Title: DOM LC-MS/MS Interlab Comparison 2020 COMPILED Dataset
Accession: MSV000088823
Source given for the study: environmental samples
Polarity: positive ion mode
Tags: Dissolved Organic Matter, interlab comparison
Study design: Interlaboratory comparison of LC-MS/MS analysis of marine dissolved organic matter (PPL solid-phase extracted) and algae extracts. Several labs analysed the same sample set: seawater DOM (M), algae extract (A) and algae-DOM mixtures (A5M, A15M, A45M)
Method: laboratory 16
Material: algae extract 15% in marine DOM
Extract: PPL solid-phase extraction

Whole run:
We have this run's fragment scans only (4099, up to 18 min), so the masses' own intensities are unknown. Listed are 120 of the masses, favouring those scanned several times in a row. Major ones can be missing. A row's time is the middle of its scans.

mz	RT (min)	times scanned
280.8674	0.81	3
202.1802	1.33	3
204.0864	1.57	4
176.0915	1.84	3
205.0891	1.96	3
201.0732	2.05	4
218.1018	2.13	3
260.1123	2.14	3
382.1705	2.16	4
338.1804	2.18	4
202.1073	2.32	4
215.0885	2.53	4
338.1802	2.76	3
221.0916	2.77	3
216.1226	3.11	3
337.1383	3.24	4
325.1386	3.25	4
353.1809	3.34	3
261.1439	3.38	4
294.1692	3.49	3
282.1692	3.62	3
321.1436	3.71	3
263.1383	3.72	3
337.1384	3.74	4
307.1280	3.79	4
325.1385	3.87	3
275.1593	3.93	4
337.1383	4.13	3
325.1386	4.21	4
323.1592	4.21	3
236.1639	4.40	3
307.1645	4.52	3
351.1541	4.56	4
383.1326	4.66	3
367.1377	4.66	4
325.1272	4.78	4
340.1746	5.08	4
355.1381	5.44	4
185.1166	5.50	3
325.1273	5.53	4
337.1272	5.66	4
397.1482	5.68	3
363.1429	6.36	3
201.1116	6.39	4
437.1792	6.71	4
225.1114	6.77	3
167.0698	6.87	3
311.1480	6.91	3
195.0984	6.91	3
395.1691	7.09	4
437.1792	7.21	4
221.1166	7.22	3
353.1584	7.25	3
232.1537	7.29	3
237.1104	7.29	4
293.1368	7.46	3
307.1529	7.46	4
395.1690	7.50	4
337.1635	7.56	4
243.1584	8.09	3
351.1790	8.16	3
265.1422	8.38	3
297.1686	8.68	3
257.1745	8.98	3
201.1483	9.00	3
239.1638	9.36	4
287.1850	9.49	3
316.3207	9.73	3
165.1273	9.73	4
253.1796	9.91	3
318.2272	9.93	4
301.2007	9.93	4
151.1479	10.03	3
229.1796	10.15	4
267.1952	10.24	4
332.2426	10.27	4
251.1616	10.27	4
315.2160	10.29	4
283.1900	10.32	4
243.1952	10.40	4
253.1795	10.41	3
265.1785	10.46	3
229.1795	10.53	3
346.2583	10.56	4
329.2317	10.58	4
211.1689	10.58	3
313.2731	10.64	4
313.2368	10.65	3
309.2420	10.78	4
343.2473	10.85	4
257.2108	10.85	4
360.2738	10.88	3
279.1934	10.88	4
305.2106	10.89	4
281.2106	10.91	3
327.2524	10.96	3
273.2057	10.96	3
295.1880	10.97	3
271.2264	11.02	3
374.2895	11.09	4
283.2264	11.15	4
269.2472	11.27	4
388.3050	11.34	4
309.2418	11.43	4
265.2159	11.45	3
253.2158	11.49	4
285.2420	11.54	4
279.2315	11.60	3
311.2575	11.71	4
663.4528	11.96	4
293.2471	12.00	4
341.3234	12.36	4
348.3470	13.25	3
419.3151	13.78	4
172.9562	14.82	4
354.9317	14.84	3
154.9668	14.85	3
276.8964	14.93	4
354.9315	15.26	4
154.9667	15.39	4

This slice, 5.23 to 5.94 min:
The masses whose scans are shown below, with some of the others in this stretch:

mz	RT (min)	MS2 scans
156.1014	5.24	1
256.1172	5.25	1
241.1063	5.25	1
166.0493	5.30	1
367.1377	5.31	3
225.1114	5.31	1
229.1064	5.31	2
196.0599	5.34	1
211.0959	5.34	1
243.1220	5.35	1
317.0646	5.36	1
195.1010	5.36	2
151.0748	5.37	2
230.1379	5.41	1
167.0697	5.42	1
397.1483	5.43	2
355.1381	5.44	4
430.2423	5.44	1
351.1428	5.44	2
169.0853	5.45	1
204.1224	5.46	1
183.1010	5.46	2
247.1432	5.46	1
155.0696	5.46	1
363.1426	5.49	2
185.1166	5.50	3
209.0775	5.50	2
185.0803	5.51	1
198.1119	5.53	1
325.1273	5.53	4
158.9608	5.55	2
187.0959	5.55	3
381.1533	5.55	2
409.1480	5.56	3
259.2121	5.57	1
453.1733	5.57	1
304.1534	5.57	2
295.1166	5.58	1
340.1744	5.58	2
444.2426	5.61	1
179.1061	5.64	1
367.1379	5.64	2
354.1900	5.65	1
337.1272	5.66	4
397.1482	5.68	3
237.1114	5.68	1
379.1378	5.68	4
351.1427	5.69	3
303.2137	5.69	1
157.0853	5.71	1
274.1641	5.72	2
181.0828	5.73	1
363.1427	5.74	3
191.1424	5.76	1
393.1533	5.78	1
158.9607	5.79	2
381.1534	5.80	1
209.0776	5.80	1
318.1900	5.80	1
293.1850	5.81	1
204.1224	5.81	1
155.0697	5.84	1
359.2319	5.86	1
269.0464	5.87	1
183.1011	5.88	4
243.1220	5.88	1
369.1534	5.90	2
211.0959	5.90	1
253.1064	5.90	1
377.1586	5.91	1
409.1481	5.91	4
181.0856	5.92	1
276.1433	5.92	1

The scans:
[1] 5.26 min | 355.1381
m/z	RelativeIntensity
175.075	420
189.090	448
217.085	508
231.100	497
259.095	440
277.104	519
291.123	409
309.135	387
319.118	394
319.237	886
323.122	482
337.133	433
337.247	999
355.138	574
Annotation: Ion C17H23O8+, likely [M+H]+ of C17H22O8; structure open. (p = 0.95).
Peak assignments: m/z 355.138 C17H23O8+ precursor; m/z 319.118 C17H19O6+ loss of 2 H2O; m/z 259.095 C15H15O4+; m/z 217.085 C13H13O3+; m/z 189.090 C12H13O2+; m/z 175.075 C11H11O2+

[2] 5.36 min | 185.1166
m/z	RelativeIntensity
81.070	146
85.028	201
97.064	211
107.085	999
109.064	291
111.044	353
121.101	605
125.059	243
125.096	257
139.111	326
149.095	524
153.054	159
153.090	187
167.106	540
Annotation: Ion C10H17O3+, likely [M+H]+ of C10H16O3; structure open. (p = 0.81).
Peak assignments: m/z 167.106 C10H15O2+ loss of H2O; m/z 153.090 C9H13O2+ loss of CH4O; m/z 149.095 C10H13O+ loss of 2 H2O; m/z 139.111 C9H15O+ loss of CH2O2; m/z 125.096 C8H13O+ loss of C2H4O2; m/z 125.059 C7H9O2+ loss of C3H8O; m/z 121.101 C9H13+ loss of CH2O2 + H2O; m/z 111.044 C6H7O2+ loss of C4H10O; m/z 109.064 C7H9O+ loss of C3H8O2; m/z 107.085 C8H11+ loss of C2H6O3; m/z 97.064 C6H9O+ loss of C4H8O2; m/z 85.028 C4H5O2+; m/z 81.070 C6H9+

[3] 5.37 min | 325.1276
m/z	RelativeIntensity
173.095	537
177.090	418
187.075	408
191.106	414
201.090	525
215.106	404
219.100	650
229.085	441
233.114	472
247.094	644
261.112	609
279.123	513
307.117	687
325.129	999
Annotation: Ion C16H21O7+, likely [M+H]+ of C16H20O7; structure open. (p = 0.85).
Peak assignments: m/z 325.129 C16H21O7+ precursor; m/z 307.117 C16H19O6+ loss of H2O; m/z 279.123 C15H19O5+ loss of CH2O2; m/z 261.112 C15H17O4+ loss of CH2O2 + H2O; m/z 229.085 C14H13O3+; m/z 219.100 C13H15O3+; m/z 215.106 C14H15O2+; m/z 201.090 C13H13O2+; m/z 191.106 C12H15O2+; m/z 187.075 C12H11O2+; m/z 177.090 C11H13O2+; m/z 173.095 C12H13O+

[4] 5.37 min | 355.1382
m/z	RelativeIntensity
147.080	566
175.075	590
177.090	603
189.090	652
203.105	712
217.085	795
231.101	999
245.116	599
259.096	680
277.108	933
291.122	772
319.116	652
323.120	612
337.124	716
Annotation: Ion C17H23O8+, likely [M+H]+ of C17H22O8; structure open. (p = 0.93).
Peak assignments: m/z 319.116 C17H19O6+ loss of 2 H2O; m/z 291.122 C16H19O5+ loss of CH2O2 + H2O; m/z 259.096 C15H15O4+; m/z 245.116 C15H17O3+; m/z 231.101 C14H15O3+; m/z 217.085 C13H13O3+; m/z 203.105 C13H15O2+; m/z 189.090 C12H13O2+; m/z 177.090 C11H13O2+; m/z 175.075 C11H11O2+; m/z 147.080 C10H11O+

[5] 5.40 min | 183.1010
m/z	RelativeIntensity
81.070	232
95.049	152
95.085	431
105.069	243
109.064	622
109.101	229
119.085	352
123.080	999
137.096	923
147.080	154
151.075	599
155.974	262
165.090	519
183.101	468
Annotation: Composition C10H15O3+; not identified further. (p = 1.00).
Peak assignments: m/z 183.101 C10H15O3+ precursor; m/z 165.090 C10H13O2+ loss of H2O; m/z 151.075 C9H11O2+ loss of CH4O; m/z 147.080 C10H11O+ loss of 2 H2O; m/z 137.096 C9H13O+ loss of CH2O2; m/z 123.080 C8H11O+ loss of C2H4O2; m/z 119.085 C9H11+ loss of CH2O2 + H2O; m/z 109.101 C8H13+ loss of C2H2O3; m/z 109.064 C7H9O+ loss of C3H6O2; m/z 105.069 C8H9+ loss of C2H6O3; m/z 95.085 C7H11+ loss of C3H4O3; m/z 95.049 C6H7O+ loss of C4H8O2; m/z 81.070 C6H9+

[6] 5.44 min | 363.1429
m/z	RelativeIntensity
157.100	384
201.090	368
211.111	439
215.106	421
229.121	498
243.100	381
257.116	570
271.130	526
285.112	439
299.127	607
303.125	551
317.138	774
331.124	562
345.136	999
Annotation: Mass differences fit CH2O2 to 317.138, CH2O2 + H2O to 299.127, C6H10O5 to 201.090.

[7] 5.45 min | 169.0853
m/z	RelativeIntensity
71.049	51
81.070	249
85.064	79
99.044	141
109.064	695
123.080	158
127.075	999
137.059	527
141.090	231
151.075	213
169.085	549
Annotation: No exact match. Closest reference: Vanylglycol, COc1cc(C(O)CO)ccc1O ([M+H-H2O]+ 167.0703), shifted by +2.0157 (+H2). Ion formula C9H13O3+. The formula is firmer than the structure.
Peak assignments: m/z 169.085 C9H13O3+ precursor; m/z 151.075 C9H11O2+ loss of H2O; m/z 137.059 C8H9O2+ loss of CH4O; m/z 127.075 C7H11O2+ loss of C2H2O; m/z 123.080 C8H11O+ loss of CH2O2; m/z 109.064 C7H9O+ loss of C2H4O2; m/z 81.070 C6H9+ loss of C3H4O3

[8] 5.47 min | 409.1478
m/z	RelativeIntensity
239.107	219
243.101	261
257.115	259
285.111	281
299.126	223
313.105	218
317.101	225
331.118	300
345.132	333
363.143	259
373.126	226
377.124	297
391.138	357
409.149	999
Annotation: Ion C20H25O9+, likely [M+H]+ of C20H24O9; structure open. (p = 0.89).
Peak assignments: m/z 409.149 C20H25O9+ precursor; m/z 391.138 C20H23O8+ loss of H2O; m/z 373.126 C20H21O7+ loss of 2 H2O; m/z 363.143 C19H23O7+ loss of CH2O2; m/z 345.132 C19H21O6+ loss of CH2O2 + H2O; m/z 331.118 C18H19O6+ loss of C2H6O3; m/z 317.101 C17H17O6+ loss of C3H8O3; m/z 313.105 C18H17O5+; m/z 299.126 C18H19O4+; m/z 285.111 C17H17O4+; m/z 243.101 C15H15O3+; m/z 239.107 C16H15O2+

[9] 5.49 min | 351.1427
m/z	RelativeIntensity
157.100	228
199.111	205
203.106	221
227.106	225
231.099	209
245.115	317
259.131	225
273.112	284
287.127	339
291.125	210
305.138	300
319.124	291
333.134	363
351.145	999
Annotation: Ion C18H23O7+, likely [M+H]+ of C18H22O7; structure open. (p = 0.87).
Peak assignments: m/z 351.145 C18H23O7+ precursor; m/z 305.138 C17H21O5+ loss of CH2O2; m/z 287.127 C17H19O4+ loss of CH2O2 + H2O; m/z 273.112 C16H17O4+ loss of C2H6O3; m/z 227.106 C15H15O2+; m/z 203.106 C13H15O2+; m/z 199.111 C14H15O+; m/z 157.100 C12H13+

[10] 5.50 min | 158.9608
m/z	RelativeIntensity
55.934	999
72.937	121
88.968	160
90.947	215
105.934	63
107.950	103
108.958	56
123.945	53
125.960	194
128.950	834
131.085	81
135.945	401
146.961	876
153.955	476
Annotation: Reads as inorganic or metal-containing ion. (p = 0.80)

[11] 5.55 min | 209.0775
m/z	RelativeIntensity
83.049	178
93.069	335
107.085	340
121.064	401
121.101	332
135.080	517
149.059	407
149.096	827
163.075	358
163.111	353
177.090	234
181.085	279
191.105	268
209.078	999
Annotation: Tentative composition C9H14NaO4+. (p = 0.58).
Peak assignments: m/z 209.078 C9H14NaO4+ precursor; m/z 149.059 C9H9O2+; m/z 135.080 C9H11O+; m/z 121.064 C8H9O+; m/z 107.085 C8H11+; m/z 93.069 C7H9+; m/z 83.049 C5H7O+

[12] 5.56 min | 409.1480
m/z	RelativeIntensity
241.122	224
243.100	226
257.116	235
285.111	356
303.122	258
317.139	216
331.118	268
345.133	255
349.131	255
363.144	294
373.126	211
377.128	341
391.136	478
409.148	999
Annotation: Ion C20H25O9+, likely [M+H]+ of C20H24O9; structure open. (p = 0.89).
Peak assignments: m/z 409.148 C20H25O9+ precursor; m/z 373.126 C20H21O7+ loss of 2 H2O; m/z 363.144 C19H23O7+ loss of CH2O2; m/z 345.133 C19H21O6+ loss of CH2O2 + H2O; m/z 331.118 C18H19O6+ loss of C2H6O3; m/z 303.122 C17H19O5+; m/z 285.111 C17H17O4+; m/z 257.116 C16H17O3+; m/z 241.122 C16H17O2+

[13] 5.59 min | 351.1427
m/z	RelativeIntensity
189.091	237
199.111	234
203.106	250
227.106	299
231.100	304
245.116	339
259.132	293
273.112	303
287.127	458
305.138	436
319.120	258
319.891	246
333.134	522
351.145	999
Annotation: Ion C18H23O7+, likely [M+H]+ of C18H22O7; structure open. (p = 0.84).
Candidates for C18H22O7 [M+H]+, with the chance of each: CCc1oc(=O)cc2c1CC1OC(=O)C3(C)C(O)C(O)C(O)C2(C)C13, p=5%; CC1C(=O)OC2CC34C5CC(C(C)(C)C)C3C(=O)OC4(C(=O)O5)C21O, p=5%; CC(C)C1OC(=O)C2=C1C(O)C1OC(=O)C3(C)C(O)C4OC4C2(C)C13, p=5%; other, p=85%
Peak assignments: m/z 351.145 C18H23O7+ precursor; m/z 305.138 C17H21O5+ loss of CH2O2; m/z 287.127 C17H19O4+ loss of CH2O2 + H2O; m/z 273.112 C16H17O4+ loss of C2H6O3; m/z 259.132 C16H19O3+ loss of C2H4O4; m/z 245.116 C15H17O3+; m/z 227.106 C15H15O2+; m/z 203.106 C13H15O2+; m/z 199.111 C14H15O+; m/z 189.091 C12H13O2+

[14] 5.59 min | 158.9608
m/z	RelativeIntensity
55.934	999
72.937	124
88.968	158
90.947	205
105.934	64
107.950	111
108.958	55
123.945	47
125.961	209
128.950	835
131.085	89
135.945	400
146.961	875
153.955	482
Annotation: Reads as inorganic or metal-containing ion. (p = 0.80)

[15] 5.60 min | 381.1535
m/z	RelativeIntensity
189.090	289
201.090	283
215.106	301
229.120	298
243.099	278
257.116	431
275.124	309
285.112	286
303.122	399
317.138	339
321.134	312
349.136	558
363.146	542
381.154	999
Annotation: Ion C19H25O8+, likely [M+H]+ of C19H24O8; structure open. (p = 0.95).
Peak assignments: m/z 381.154 C19H25O8+ precursor; m/z 317.138 C18H21O5+ loss of CH2O2 + H2O; m/z 303.122 C17H19O5+ loss of C2H6O3; m/z 285.112 C17H17O4+; m/z 257.116 C16H17O3+; m/z 215.106 C14H15O2+; m/z 201.090 C13H13O2+; m/z 189.090 C12H13O2+

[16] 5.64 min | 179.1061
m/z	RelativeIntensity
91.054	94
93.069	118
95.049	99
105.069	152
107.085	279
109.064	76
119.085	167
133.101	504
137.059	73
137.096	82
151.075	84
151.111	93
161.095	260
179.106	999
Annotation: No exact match. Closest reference: Dihydrojasmonic Acid, CCCCCC1C(=O)CCC1CC(=O)O ([M+H-2H2O]+ 177.1274), shifted by +1.9793 (+O -CH2). That gives C11H15O2+. The scaffold is a hypothesis.
Peak assignments: m/z 179.106 C11H15O2+ precursor; m/z 161.095 C11H13O+ loss of H2O; m/z 151.111 C10H15O+ loss of CO; m/z 151.075 C9H11O2+ loss of C2H4; m/z 137.096 C9H13O+ loss of C2H2O; m/z 137.059 C8H9O2+ loss of C3H6; m/z 133.101 C10H13+ loss of CH2O2; m/z 119.085 C9H11+ loss of C2H4O2; m/z 109.064 C7H9O+ loss of C4H6O; m/z 107.085 C8H11+ loss of C3H4O2; m/z 105.069 C8H9+ loss of C3H6O2; m/z 95.049 C6H7O+ loss of C5H8O; m/z 93.069 C7H9+ loss of C4H6O2; m/z 91.054 C7H7+ loss of C4H8O2

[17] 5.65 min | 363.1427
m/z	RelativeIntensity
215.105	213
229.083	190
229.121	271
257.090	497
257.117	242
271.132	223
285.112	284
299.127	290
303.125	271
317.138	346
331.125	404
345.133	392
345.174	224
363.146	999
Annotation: Ion C19H23O7+, likely [M+H]+ of C19H22O7; structure open. (p = 0.96).
Candidates for C19H22O7 [M+H]+, with the chance of each: Nagilactone C, CC(C)c1oc(=O)cc2c1C(O)C1OC(=O)C3(C)C(O)C4OC4C2(C)C13, p=14%; other, p=86%
Peak assignments: m/z 363.146 C19H23O7+ precursor; m/z 345.133 C19H21O6+ loss of H2O; m/z 317.138 C18H21O5+ loss of CH2O2; m/z 299.127 C18H19O4+ loss of CH2O2 + H2O; m/z 285.112 C17H17O4+ loss of C2H6O3; m/z 271.132 C17H19O3+ loss of C2H4O4; m/z 257.117 C16H17O3+; m/z 215.105 C14H15O2+

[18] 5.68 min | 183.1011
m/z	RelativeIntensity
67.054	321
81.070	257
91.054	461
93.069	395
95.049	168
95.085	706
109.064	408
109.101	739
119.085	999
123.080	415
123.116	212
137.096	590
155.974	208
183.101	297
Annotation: Composition C10H15O3+; not identified further. This scan alone may not settle the call. (p = 0.96).
Peak assignments: m/z 183.101 C10H15O3+ precursor; m/z 137.096 C9H13O+ loss of CH2O2; m/z 123.080 C8H11O+ loss of C2H4O2; m/z 119.085 C9H11+ loss of CH2O2 + H2O; m/z 109.101 C8H13+ loss of C2H2O3; m/z 109.064 C7H9O+ loss of C3H6O2; m/z 95.085 C7H11+ loss of C3H4O3; m/z 95.049 C6H7O+ loss of C4H8O2; m/z 93.069 C7H9+ loss of C3H6O3; m/z 91.054 C7H7+ loss of C3H8O3; m/z 81.070 C6H9+; m/z 67.054 C5H7+

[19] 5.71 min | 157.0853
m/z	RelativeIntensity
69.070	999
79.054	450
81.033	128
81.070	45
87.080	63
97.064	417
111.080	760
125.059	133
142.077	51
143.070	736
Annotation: Ion C8H13O3+, likely [M+H]+ of C8H12O3; structure open. (p = 0.70).
Peak assignments: m/z 143.070 C7H11O3+ loss of CH2; m/z 125.059 C7H9O2+ loss of CH4O; m/z 111.080 C7H11O+ loss of CH2O2; m/z 97.064 C6H9O+ loss of C2H4O2; m/z 87.080 C5H11O+ loss of C3H2O2; m/z 81.070 C6H9+ loss of C2H4O3; m/z 81.033 C5H5O+ loss of C3H8O2; m/z 79.054 C6H7+ loss of C2H6O3; m/z 69.070 C5H9+ loss of C3H4O3

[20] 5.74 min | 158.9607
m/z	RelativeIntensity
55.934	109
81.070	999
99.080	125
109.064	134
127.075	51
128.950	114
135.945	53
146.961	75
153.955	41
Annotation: Reads as inorganic or metal-containing ion. This scan alone may not settle the call. (p = 0.73)

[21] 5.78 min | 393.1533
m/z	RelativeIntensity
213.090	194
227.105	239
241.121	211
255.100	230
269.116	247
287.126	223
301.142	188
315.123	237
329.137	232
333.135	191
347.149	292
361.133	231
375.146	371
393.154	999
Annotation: Ion C20H25O8+, likely [M+H]+ of C20H24O8; structure open. (p = 0.88).
Peak assignments: m/z 393.154 C20H25O8+ precursor; m/z 347.149 C19H23O6+ loss of CH2O2; m/z 329.137 C19H21O5+ loss of CH2O2 + H2O; m/z 315.123 C18H19O5+ loss of C2H6O3; m/z 301.142 C18H21O4+ loss of C2H4O4; m/z 287.126 C17H19O4+; m/z 269.116 C17H17O3+; m/z 255.100 C16H15O3+; m/z 241.121 C16H17O2+; m/z 227.105 C15H15O2+; m/z 213.090 C14H13O2+

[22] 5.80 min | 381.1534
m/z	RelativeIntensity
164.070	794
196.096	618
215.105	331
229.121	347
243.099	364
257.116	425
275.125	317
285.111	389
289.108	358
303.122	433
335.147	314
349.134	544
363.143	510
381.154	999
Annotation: Ion C19H25O8+, likely [M+H]+ of C19H24O8; structure open. (p = 0.92).
Peak assignments: m/z 381.154 C19H25O8+ precursor; m/z 363.143 C19H23O7+ loss of H2O; m/z 335.147 C18H23O6+ loss of CH2O2; m/z 303.122 C17H19O5+ loss of C2H6O3; m/z 285.111 C17H17O4+; m/z 257.116 C16H17O3+; m/z 229.121 C15H17O2+; m/z 215.105 C14H15O2+

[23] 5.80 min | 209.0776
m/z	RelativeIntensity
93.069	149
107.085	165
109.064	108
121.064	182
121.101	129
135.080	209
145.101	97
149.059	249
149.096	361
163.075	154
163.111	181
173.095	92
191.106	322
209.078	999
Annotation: Tentative composition C9H14NaO4+. (p = 0.58).
Peak assignments: m/z 209.078 C9H14NaO4+ precursor; m/z 149.059 C9H9O2+; m/z 135.080 C9H11O+; m/z 121.064 C8H9O+; m/z 109.064 C7H9O+; m/z 107.085 C8H11+; m/z 93.069 C7H9+

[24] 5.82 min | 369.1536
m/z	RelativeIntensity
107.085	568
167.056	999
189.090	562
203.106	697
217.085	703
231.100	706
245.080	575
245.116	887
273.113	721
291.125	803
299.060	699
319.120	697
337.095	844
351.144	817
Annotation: Ion C18H25O8+, likely [M+H]+ of C18H24O8; structure open. (p = 0.82).
Peak assignments: m/z 245.116 C15H17O3+; m/z 217.085 C13H13O3+; m/z 203.106 C13H15O2+; m/z 189.090 C12H13O2+; m/z 107.085 C8H11+

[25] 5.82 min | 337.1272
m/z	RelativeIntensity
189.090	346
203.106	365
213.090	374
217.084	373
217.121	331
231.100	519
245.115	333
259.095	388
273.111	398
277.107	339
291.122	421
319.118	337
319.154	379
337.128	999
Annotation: Tentative composition C17H21O7+. (p = 0.81).
Peak assignments: m/z 337.128 C17H21O7+ precursor; m/z 319.118 C17H19O6+ loss of H2O; m/z 291.122 C16H19O5+ loss of CH2O2; m/z 277.107 C15H17O5+ loss of C2H4O2; m/z 273.111 C16H17O4+ loss of CH2O2 + H2O; m/z 217.121 C14H17O2+; m/z 217.084 C13H13O3+; m/z 213.090 C14H13O2+; m/z 203.106 C13H15O2+; m/z 189.090 C12H13O2+

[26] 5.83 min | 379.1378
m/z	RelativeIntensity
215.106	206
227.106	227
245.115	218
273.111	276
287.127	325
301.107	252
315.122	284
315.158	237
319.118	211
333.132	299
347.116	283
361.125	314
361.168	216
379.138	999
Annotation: Ion C19H23O8+, likely [M+H]+ of C19H22O8; structure open. (p = 0.71).
Peak assignments: m/z 379.138 C19H23O8+ precursor; m/z 333.132 C18H21O6+ loss of CH2O2; m/z 319.118 C17H19O6+ loss of C2H4O2; m/z 315.122 C18H19O5+ loss of CH2O2 + H2O; m/z 301.107 C17H17O5+ loss of C2H6O3; m/z 287.127 C17H19O4+ loss of C2H4O4; m/z 273.111 C16H17O4+; m/z 227.106 C15H15O2+; m/z 215.106 C14H15O2+

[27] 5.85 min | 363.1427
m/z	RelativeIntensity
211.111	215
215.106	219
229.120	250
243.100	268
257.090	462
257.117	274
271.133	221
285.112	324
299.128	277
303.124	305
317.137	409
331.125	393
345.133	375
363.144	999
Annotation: Ion C19H23O7+, likely [M+H]+ of C19H22O7; structure open. (p = 0.94).
Candidates for C19H22O7 [M+H]+, with the chance of each: Nagilactone C, CC(C)c1oc(=O)cc2c1C(O)C1OC(=O)C3(C)C(O)C4OC4C2(C)C13, p=13%; other, p=87%
Peak assignments: m/z 363.144 C19H23O7+ precursor; m/z 345.133 C19H21O6+ loss of H2O; m/z 317.137 C18H21O5+ loss of CH2O2; m/z 299.128 C18H19O4+ loss of CH2O2 + H2O; m/z 285.112 C17H17O4+ loss of C2H6O3; m/z 271.133 C17H19O3+ loss of C2H4O4; m/z 257.117 C16H17O3+; m/z 243.100 C15H15O3+; m/z 215.106 C14H15O2+; m/z 211.111 C15H15O+

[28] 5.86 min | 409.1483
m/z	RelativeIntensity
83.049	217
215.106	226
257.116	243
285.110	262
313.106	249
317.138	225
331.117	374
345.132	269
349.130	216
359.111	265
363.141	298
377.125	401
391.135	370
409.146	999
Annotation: Ion C20H25O9+, likely [M+H]+ of C20H24O9; structure open. (p = 0.94).
Peak assignments: m/z 409.146 C20H25O9+ precursor; m/z 359.111 C19H19O7+; m/z 345.132 C19H21O6+ loss of CH2O2 + H2O; m/z 331.117 C18H19O6+ loss of C2H6O3; m/z 317.138 C18H21O5+ loss of C2H4O4; m/z 313.106 C18H17O5+; m/z 257.116 C16H17O3+; m/z 215.106 C14H15O2+; m/z 83.049 C5H7O+

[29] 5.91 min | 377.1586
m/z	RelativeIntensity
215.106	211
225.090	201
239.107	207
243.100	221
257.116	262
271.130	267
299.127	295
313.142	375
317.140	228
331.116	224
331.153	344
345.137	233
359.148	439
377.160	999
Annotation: Ion C20H25O7+, likely [M+H]+ of C20H24O7; structure open. (p = 0.75).
Peak assignments: m/z 377.160 C20H25O7+ precursor; m/z 359.148 C20H23O6+ loss of H2O; m/z 331.153 C19H23O5+ loss of CH2O2; m/z 331.116 C18H19O6+ loss of C2H6O; m/z 313.142 C19H21O4+ loss of CH2O2 + H2O; m/z 299.127 C18H19O4+ loss of C2H6O3; m/z 257.116 C16H17O3+; m/z 243.100 C15H15O3+; m/z 239.107 C16H15O2+; m/z 225.090 C15H13O2+; m/z 215.106 C14H15O2+

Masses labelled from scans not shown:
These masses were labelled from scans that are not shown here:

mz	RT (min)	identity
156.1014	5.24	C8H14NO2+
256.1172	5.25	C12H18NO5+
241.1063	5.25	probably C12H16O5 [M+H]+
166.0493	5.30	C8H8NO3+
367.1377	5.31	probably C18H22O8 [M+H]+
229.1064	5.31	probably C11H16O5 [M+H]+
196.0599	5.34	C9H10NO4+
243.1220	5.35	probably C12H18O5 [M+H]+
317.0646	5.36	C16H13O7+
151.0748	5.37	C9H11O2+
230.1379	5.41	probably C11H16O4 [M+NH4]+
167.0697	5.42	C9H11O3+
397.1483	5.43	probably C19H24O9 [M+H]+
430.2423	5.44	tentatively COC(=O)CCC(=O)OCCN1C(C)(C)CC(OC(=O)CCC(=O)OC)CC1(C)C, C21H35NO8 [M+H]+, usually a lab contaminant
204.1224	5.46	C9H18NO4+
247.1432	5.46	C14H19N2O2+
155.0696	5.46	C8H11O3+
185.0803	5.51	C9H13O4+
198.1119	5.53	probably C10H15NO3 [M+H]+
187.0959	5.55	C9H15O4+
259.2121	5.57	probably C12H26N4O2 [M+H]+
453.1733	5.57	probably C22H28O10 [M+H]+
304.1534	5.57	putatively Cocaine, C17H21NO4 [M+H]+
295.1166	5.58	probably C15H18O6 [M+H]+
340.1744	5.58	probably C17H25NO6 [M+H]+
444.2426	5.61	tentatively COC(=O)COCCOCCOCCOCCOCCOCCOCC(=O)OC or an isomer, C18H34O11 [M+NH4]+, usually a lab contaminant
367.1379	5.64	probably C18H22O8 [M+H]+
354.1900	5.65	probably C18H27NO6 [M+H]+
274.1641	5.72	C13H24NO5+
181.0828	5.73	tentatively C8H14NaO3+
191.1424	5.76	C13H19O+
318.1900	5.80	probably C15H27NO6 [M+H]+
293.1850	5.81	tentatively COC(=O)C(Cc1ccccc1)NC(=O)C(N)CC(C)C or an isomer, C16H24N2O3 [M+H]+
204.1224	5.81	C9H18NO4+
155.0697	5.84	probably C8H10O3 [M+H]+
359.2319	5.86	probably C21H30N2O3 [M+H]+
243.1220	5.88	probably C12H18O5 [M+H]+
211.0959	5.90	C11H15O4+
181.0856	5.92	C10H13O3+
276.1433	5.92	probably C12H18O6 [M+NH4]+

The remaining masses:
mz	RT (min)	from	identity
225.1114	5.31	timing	probably [M+H-H2O]+ of the molecule that gives 243.1220 (C12H18O5)
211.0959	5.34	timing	probably [M+H-H2O]+ of the molecule that gives 229.1064 (C11H16O5)
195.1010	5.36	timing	probably [M+H-H2O]+ of the molecule that gives 230.1379 (C11H16O4)
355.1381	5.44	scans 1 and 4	probably C17H22O8 [M+H]+
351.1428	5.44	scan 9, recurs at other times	probably C18H22O7 [M+H]+ (perhaps background, or a peak's tail)
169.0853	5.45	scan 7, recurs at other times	C9H13O3+ (perhaps background, or a peak's tail)
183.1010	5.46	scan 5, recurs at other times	C10H15O3+ (perhaps background, or a peak's tail)
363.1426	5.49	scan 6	unknown
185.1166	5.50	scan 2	probably C10H16O3 [M+H]+
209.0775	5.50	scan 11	tentatively C9H14NaO4+
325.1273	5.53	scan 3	probably C16H20O7 [M+H]+
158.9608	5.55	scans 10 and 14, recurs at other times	probably an inorganic or metal-containing ion (perhaps background, or a peak's tail)
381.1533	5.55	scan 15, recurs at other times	probably C19H24O8 [M+H]+ (perhaps background, or a peak's tail)
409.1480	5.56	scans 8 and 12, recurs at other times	probably C20H24O9 [M+H]+ (perhaps background, or a peak's tail)
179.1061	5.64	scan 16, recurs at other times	C11H15O2+ (perhaps background, or a peak's tail)
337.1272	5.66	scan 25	tentatively C17H21O7+
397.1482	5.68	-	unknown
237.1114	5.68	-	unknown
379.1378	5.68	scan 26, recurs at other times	probably C19H22O8 [M+H]+ (perhaps background, or a peak's tail)
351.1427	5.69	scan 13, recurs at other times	probably C18H22O7 [M+H]+ (perhaps background, or a peak's tail)
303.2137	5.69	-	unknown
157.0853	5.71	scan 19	probably C8H12O3 [M+H]+
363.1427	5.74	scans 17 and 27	probably C19H22O7 [M+H]+
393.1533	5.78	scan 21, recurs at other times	probably C20H24O8 [M+H]+ (perhaps background, or a peak's tail)
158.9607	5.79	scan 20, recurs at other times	probably an inorganic or metal-containing ion (perhaps background, or a peak's tail)
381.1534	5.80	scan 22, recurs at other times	probably C19H24O8 [M+H]+ (perhaps background, or a peak's tail)
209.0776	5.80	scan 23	tentatively C9H14NaO4+
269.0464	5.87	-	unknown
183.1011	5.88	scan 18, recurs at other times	probably C10H15O3+ (perhaps background, or a peak's tail)
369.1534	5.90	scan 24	probably C18H24O8 [M+H]+
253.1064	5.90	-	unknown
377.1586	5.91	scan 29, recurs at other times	probably C20H24O7 [M+H]+ (perhaps background, or a peak's tail)
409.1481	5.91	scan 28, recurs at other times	probably C20H24O9 [M+H]+ (perhaps background, or a peak's tail)

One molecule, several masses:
- At 5.31 min, 2 masses probably come from one molecule, C11H16O5: 229.1064 [M+H]+ and 211.0959 [M+H-H2O]+.
- At 5.35 min, 2 masses probably come from one molecule, C12H18O5: 243.1220 [M+H]+ and 225.1114 [M+H-H2O]+.
- At 5.41 min, 2 masses probably come from one molecule, C11H16O4: 230.1379 [M+NH4]+ and 195.1010 [M+H-H2O]+.